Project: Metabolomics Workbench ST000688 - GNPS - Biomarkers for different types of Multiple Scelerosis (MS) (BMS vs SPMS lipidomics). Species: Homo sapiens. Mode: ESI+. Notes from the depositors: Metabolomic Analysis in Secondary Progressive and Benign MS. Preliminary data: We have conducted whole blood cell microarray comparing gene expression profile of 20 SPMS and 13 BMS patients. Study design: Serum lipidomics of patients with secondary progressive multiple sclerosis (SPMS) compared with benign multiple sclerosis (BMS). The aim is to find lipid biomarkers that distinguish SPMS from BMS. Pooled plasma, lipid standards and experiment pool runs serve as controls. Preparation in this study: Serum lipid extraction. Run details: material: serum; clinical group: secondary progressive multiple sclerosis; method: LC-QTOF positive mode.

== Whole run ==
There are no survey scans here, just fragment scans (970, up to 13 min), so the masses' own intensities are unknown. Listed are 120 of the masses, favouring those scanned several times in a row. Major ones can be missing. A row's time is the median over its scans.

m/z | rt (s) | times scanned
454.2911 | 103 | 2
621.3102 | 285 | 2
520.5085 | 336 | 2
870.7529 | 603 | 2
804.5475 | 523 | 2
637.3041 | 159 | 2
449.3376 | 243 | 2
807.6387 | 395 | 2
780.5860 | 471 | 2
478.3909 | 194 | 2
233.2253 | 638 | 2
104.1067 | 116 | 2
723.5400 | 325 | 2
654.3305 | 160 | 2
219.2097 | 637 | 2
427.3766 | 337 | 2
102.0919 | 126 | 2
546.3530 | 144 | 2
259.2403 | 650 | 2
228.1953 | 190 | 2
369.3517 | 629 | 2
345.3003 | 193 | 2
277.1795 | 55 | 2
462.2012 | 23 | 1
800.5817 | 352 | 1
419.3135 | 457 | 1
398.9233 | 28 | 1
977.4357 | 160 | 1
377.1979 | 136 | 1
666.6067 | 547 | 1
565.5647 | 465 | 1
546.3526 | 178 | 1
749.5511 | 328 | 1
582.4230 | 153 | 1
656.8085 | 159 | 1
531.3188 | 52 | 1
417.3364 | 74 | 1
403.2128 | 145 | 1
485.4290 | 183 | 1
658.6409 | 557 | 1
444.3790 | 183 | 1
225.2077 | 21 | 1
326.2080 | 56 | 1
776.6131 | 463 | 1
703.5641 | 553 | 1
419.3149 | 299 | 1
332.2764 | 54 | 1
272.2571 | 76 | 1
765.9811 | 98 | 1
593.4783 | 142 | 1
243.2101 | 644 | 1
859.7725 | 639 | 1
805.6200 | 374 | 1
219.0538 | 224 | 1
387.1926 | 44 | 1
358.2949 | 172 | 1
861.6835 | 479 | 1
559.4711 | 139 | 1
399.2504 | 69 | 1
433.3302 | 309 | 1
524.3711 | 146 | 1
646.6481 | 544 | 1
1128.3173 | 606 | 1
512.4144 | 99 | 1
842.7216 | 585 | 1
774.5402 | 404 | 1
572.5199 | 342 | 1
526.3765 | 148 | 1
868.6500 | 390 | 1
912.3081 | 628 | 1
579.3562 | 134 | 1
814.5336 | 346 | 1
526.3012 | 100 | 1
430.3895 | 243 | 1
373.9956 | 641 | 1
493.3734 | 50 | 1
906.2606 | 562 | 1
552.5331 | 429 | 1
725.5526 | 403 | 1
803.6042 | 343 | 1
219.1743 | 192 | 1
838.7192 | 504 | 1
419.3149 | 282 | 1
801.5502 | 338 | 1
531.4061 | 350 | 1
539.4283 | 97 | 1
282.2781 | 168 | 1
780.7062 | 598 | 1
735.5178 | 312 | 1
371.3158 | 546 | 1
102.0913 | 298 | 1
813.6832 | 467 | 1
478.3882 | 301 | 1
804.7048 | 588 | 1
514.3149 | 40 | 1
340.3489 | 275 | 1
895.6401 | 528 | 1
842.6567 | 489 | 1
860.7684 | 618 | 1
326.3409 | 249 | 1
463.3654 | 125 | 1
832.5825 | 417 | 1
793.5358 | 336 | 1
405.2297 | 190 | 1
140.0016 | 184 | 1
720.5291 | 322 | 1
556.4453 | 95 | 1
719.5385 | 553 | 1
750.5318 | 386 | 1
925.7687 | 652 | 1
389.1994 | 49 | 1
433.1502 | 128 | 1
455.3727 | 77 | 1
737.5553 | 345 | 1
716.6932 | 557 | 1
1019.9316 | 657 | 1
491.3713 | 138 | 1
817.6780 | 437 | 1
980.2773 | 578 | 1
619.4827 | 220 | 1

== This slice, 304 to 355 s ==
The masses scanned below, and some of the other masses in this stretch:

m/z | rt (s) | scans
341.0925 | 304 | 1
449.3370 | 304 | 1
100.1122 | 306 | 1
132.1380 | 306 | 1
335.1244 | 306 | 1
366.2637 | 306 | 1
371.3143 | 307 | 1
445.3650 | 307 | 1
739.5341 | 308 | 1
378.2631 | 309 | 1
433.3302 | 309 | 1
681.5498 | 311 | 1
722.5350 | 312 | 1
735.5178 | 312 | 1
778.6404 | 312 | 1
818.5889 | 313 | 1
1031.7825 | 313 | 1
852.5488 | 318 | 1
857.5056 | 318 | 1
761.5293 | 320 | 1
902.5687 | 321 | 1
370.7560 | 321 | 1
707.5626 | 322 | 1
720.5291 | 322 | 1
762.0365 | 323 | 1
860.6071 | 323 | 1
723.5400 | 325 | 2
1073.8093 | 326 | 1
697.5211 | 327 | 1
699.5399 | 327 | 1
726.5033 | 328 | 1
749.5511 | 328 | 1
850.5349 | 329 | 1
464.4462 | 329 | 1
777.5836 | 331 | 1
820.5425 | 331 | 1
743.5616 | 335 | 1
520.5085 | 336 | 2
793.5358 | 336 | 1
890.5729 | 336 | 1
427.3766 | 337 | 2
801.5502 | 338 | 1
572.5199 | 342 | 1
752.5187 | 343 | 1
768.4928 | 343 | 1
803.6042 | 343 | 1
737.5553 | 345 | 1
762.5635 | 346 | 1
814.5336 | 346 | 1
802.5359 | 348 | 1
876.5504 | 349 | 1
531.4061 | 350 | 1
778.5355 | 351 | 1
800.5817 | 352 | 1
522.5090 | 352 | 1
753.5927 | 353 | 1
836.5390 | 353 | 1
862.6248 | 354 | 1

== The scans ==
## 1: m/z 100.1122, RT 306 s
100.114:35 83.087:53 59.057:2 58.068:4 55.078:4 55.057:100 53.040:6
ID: Composition C6H14N+; not identified further. A better scan would help confirm this. Much of the strong signal is not assigned to this ion.

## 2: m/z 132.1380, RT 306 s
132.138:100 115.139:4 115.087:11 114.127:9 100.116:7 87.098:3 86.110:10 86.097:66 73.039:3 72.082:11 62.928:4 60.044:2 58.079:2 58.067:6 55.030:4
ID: Likely formula C7H17NO ([M+H]+, ion C7H18NO+). Class: Organonitrogen compounds.
Fragment ions:
- 86.097 = C5H12N+ loss of C2H6O
- 114.127 = C7H16N+ loss of H2O
- 132.138 = C7H18NO+ precursor

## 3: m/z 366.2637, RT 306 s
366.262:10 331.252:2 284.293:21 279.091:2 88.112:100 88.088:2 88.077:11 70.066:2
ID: Tentative composition C21H36NO4+.
Fragment ions:
- 88.112 = C5H14N+
- 366.262 = C21H36NO4+ precursor

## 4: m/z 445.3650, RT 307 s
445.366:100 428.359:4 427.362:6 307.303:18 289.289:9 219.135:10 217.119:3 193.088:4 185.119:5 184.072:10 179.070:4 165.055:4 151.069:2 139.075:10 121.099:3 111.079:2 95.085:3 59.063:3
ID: Small ions: 95.085 C7H11+. No formula scored well. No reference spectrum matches.

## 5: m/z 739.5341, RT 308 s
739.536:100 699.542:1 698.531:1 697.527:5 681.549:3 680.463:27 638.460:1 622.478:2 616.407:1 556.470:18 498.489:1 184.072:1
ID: Likely the lipid SM 34:2;O3 (C39H77N2O7P, [M+Na]+).
Fragment ions:
- 680.463 = C36H68NNaO7P+ loss of C3H9N
- 739.536 = C39H77N2NaO7P+ precursor

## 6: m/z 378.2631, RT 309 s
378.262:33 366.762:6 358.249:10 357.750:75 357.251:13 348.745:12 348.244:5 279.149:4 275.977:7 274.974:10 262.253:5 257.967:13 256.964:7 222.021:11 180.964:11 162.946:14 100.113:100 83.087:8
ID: Composition C22H36NO4+; not identified further. A better scan would help confirm this.

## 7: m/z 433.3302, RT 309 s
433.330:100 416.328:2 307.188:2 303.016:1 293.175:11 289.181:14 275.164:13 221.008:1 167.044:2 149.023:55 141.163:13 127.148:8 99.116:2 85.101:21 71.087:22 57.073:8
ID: Likely formula C27H44O4 ([M+H]+, ion C27H45O4+). Class: Benzene and substituted derivatives.
Fragment ions:
- 85.101 = C6H13+
- 127.148 = C9H19+
- 141.163 = C10H21+
- 149.023 = C8H5O3+
- 275.164 = C17H23O3+
- 289.181 = C18H25O3+
- 293.175 = C17H25O4+
- 433.330 = C27H45O4+ precursor

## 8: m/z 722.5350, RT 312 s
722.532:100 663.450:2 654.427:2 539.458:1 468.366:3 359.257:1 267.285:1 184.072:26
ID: Tentative composition C38H77NO9P+. A better scan would help confirm this.
Fragment ions:
- 184.072 = C5H15NO4P+
- 359.257 = C23H35O3+
- 468.366 = C27H50NO5+
- 722.532 = C38H77NO9P+ precursor

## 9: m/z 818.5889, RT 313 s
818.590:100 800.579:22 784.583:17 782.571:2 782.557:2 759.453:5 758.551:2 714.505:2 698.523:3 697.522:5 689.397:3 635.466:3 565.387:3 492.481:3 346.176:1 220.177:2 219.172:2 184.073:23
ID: Tentatively the lipid PC 36:2;O2 (C44H84NO10P, [M+H]+). A better scan would help confirm this.
Fragment ions:
- 184.073 = C5H15NO4P+
- 346.176 = C16H29NO5P+
- 565.387 = C29H58O8P+
- 635.466 = C34H68O8P+
- 714.505 = C39H73NO8P+
- 782.571 = C44H81NO8P+ loss of 2 H2O
- 800.579 = C44H83NO9P+ loss of H2O
- 818.590 = C44H85NO10P+ precursor

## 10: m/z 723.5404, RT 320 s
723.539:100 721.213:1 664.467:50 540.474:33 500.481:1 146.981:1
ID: Tentatively the lipid SM 34:2;O2 (C39H77N2O6P, [M+Na]+).
Fragment ions:
- 664.467 = C36H68NNaO6P+ loss of C3H9N
- 723.539 = C39H77N2NaO6P+ precursor

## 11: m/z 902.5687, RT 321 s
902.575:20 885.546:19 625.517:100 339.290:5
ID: Likely formula C47H81O13P ([M+NH4]+, ion C47H85NO13P+). Class: Glycerophospholipids.
Fragment ions:
- 339.290 = C21H39O3+
- 885.546 = C47H82O13P+ loss of NH3
- 902.575 = C47H85NO13P+ precursor

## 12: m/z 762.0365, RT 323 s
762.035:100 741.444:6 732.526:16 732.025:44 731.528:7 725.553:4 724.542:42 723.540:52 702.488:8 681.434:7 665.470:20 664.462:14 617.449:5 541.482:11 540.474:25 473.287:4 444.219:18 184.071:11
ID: Neutral losses: CH2O to 732.025. No formula scored well. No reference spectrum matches.

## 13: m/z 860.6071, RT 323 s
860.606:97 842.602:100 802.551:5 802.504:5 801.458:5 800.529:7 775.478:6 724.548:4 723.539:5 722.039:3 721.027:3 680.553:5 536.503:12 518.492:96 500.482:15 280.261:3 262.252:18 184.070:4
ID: Tentatively the lipid Hex2Cer 34:2;O2 (C46H85NO13, [M+H]+).
Fragment ions:
- 262.252 = C18H32N+
- 500.482 = C34H62NO+
- 518.492 = C34H64NO2+
- 536.503 = C34H66NO3+
- 723.539 = C42H75O9+
- 842.602 = C46H84NO12+ loss of H2O
- 860.606 = C46H86NO13+ precursor

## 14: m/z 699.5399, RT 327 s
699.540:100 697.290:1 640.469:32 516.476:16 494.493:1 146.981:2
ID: Likely formula C37H77N2O6P ([M+Na]+, ion C37H77N2NaO6P+).
Fragment ions:
- 640.469 = C34H68NNaO6P+ loss of C3H9N
- 699.540 = C37H77N2NaO6P+ precursor

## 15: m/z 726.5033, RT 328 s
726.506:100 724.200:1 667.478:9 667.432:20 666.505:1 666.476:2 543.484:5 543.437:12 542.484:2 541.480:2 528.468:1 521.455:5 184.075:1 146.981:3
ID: Likely the lipid PC 30:1 (C38H74NO8P, [M+Na]+).
Fragment ions:
- 146.981 = C2H5NaO4P+
- 541.480 = C33H65O5+
- 667.432 = C35H65NaO8P+ loss of C3H9N
- 726.506 = C38H74NNaO8P+ precursor

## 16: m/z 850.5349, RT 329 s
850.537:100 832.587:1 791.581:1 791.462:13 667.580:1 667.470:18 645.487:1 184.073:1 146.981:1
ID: Likely formula C48H78NO8P ([M+Na]+, ion C48H78NNaO8P+). Class: Glycerophospholipids.
Fragment ions:
- 791.462 = C45H69NaO8P+ loss of C3H9N
- 850.537 = C48H78NNaO8P+ precursor

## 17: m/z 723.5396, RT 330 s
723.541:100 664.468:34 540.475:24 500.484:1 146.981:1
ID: Tentatively the lipid SM 34:2;O2 (C39H77N2O6P, [M+Na]+).
Fragment ions:
- 664.468 = C36H68NNaO6P+ loss of C3H9N
- 723.541 = C39H77N2NaO6P+ precursor

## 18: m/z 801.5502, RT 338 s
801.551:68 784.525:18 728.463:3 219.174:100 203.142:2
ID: [M+NH4]+ of C48H69N3O6; best candidate, uncertain: Irganox 3114, CC(C)(C)c1cc(Cn2c(=O)n(Cc3cc(C(C)(C)C)c(O)c(C(C)(C)C)c3)c(=O)n(Cc3cc(C(C)(C)C)c(O)c(C(C)(C)C)c3)c2=O)cc(C(C)(C)C)c1O. Class: Benzene and substituted derivatives.
Fragment ions:
- 219.174 = C15H23O+
- 784.525 = C48H70N3O6+ loss of NH3
- 801.551 = C48H73N4O6+ precursor
Ranked candidates for C48H69N3O6 [M+NH4]+:
- Irganox 3114, CC(C)(C)c1cc(Cn2c(=O)n(Cc3cc(C(C)(C)C)c(O)c(C(C)(C)C)c3)c(=O)n(Cc3cc(C(C)(C)C)c(O)c(C(C)(C)C)c3)c2=O)cc(C(C)(C)C)c1O 65%
- something else 35%

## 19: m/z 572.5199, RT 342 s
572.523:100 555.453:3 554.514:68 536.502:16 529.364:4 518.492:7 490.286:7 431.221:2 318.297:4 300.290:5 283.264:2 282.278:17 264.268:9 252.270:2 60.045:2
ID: Likely formula C34H69NO5 ([M+H]+, ion C34H70NO5+). Class: Sphingolipids.
Fragment ions:
- 264.268 = C18H34N+
- 282.278 = C18H36NO+
- 300.290 = C18H38NO2+
- 518.492 = C34H64NO2+ loss of 3 H2O
- 536.502 = C34H66NO3+ loss of 2 H2O
- 554.514 = C34H68NO4+ loss of H2O
- 572.523 = C34H70NO5+ precursor

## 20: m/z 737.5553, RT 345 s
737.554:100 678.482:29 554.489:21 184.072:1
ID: Likely formula C40H79N2O6P ([M+Na]+, ion C40H79N2NaO6P+).
Fragment ions:
- 678.482 = C37H70NNaO6P+ loss of C3H9N
- 737.554 = C40H79N2NaO6P+ precursor

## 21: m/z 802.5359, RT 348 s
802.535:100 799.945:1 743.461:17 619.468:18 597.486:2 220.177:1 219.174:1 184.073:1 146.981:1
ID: Likely the lipid PC 36:5 (C44H78NO8P, [M+Na]+).
Fragment ions:
- 146.981 = C2H5NaO4P+
- 219.174 = C15H23O+
- 743.461 = C41H69NaO8P+ loss of C3H9N
- 802.535 = C44H78NNaO8P+ precursor

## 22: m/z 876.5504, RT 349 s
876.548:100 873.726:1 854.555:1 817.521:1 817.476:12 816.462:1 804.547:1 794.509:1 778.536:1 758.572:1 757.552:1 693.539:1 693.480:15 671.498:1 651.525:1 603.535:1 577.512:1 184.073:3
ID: Likely formula C50H80NO8P ([M+Na]+, ion C50H80NNaO8P+). Class: Glycerophospholipids.
Fragment ions:
- 817.476 = C47H71NaO8P+ loss of C3H9N
- 817.521 = C50H74O7P+
- 876.548 = C50H80NNaO8P+ precursor

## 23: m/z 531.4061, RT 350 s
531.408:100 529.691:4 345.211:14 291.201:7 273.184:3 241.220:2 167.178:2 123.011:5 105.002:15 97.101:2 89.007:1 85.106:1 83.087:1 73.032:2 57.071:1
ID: Likely formula C30H58O5S ([M+H]+, ion C30H59O5S+). Class: Carboxylic acids and derivatives.
Fragment ions:
- 97.101 = C7H13+
- 123.011 = C3H7O3S+
- 167.178 = C12H23+
- 273.184 = C18H25O2+
- 291.201 = C15H31O3S+
- 345.211 = C18H33O4S+
- 531.408 = C30H59O5S+ precursor
Ranked candidates for C30H58O5S [M+H]+:
- CCCCCCCCCCCCOC(=O)CCSCCC(=O)OCCCCCCCCCCCCO (in silico) 14%
- Didodecyl 3,3'-sulphinylbispropionate, CCCCCCCCCCCCOC(=O)CC[S+]([O-])CCC(=O)OCCCCCCCCCCCC 13%
- CCCCCCCCCCCCOC(=O)CCSCCC(=O)OCCCCCCC(O)CCCCC 8%
- something else 65%

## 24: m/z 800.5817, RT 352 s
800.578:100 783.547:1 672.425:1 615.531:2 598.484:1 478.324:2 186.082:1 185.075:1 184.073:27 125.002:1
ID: Likely formula C44H82NO9P ([M+H]+, ion C44H83NO9P+). Class: Glycerophospholipids.
Fragment ions:
- 184.073 = C5H15NO4P+
- 598.484 = C31H69NO7P+
- 615.531 = C40H71O4+
- 800.578 = C44H83NO9P+ precursor

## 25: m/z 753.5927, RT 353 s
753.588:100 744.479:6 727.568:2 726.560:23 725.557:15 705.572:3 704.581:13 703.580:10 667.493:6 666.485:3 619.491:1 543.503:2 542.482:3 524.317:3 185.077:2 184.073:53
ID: Tentatively the lipid SM 38:4;O2 (C43H81N2O6P, [M+H]+).
Fragment ions:
- 184.073 = C5H15NO4P+
- 666.485 = C38H69NO6P+ loss of C5H13N
- 667.493 = C38H70NO6P+•
- 705.572 = C42H78N2O4P+ loss of CH4O2
- 725.557 = C41H78N2O6P+ loss of C2H4
- 753.588 = C43H82N2O6P+ precursor

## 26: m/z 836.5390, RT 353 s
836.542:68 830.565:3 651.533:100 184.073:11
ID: Tentative composition C46H79NO10P+.

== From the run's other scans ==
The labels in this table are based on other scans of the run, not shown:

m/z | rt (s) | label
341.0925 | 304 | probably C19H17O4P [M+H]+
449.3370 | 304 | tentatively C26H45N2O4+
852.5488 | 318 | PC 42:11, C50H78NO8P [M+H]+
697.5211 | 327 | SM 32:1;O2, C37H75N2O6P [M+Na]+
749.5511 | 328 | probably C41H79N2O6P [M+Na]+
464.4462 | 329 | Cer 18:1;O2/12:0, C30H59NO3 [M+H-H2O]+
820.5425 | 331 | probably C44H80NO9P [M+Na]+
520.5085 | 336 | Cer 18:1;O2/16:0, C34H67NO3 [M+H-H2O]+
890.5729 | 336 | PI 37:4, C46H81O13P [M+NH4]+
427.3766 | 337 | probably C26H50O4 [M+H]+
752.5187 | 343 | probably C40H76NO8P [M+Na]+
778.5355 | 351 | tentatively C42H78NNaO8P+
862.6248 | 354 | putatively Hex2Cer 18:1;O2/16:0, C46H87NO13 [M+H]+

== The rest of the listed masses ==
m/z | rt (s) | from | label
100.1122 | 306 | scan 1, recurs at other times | probably C6H14N+ (the spectrum may be mixed) (perhaps background, or a peak's tail)
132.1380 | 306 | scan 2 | probably C7H17NO [M+H]+
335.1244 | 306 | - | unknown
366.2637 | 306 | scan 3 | tentatively C21H36NO4+
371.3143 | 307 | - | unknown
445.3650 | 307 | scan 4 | unknown
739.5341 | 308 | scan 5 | likely SM 34:2;O3, C39H77N2O7P [M+Na]+
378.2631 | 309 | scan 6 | probably C22H36NO4+
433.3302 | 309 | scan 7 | probably C27H44O4 [M+H]+
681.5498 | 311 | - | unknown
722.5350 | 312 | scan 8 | tentatively C38H77NO9P+
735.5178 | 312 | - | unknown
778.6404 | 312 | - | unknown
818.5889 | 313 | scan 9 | tentatively PC 36:2;O2, C44H84NO10P [M+H]+
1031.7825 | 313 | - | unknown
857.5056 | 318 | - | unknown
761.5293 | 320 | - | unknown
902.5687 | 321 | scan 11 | probably C47H81O13P [M+NH4]+
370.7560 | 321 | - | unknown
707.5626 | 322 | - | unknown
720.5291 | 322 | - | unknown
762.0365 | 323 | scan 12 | unknown
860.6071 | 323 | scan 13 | tentatively Hex2Cer 34:2;O2, C46H85NO13 [M+H]+
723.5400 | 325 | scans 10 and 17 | tentatively SM 34:2;O2, C39H77N2O6P [M+Na]+
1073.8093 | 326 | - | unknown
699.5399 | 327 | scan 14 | probably C37H77N2O6P [M+Na]+
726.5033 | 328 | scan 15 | likely PC 30:1, C38H74NO8P [M+Na]+
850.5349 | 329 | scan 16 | probably C48H78NO8P [M+Na]+
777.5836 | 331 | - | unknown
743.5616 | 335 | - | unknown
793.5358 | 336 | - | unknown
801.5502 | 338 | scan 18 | tentatively Irganox 3114, C48H69N3O6 [M+NH4]+, usually a lab contaminant
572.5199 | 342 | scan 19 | probably C34H69NO5 [M+H]+
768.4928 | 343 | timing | probably [M+K]+ of the molecule that gives 752.5187 (C40H76NO8P)
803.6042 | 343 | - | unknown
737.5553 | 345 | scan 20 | probably C40H79N2O6P [M+Na]+
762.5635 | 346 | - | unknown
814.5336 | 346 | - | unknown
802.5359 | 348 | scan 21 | likely PC 36:5, C44H78NO8P [M+Na]+
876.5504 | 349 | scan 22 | probably C50H80NO8P [M+Na]+
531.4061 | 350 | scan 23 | probably C30H58O5S [M+H]+
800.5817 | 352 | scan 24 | probably C44H82NO9P [M+H]+
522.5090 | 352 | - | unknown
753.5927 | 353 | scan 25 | tentatively SM 38:4;O2, C43H81N2O6P [M+H]+
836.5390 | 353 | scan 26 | tentatively C46H79NO10P+

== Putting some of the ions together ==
- At 343 s, 2 masses probably come from one molecule, C40H76NO8P: 752.5187 [M+Na]+ and 768.4928 [M+K]+.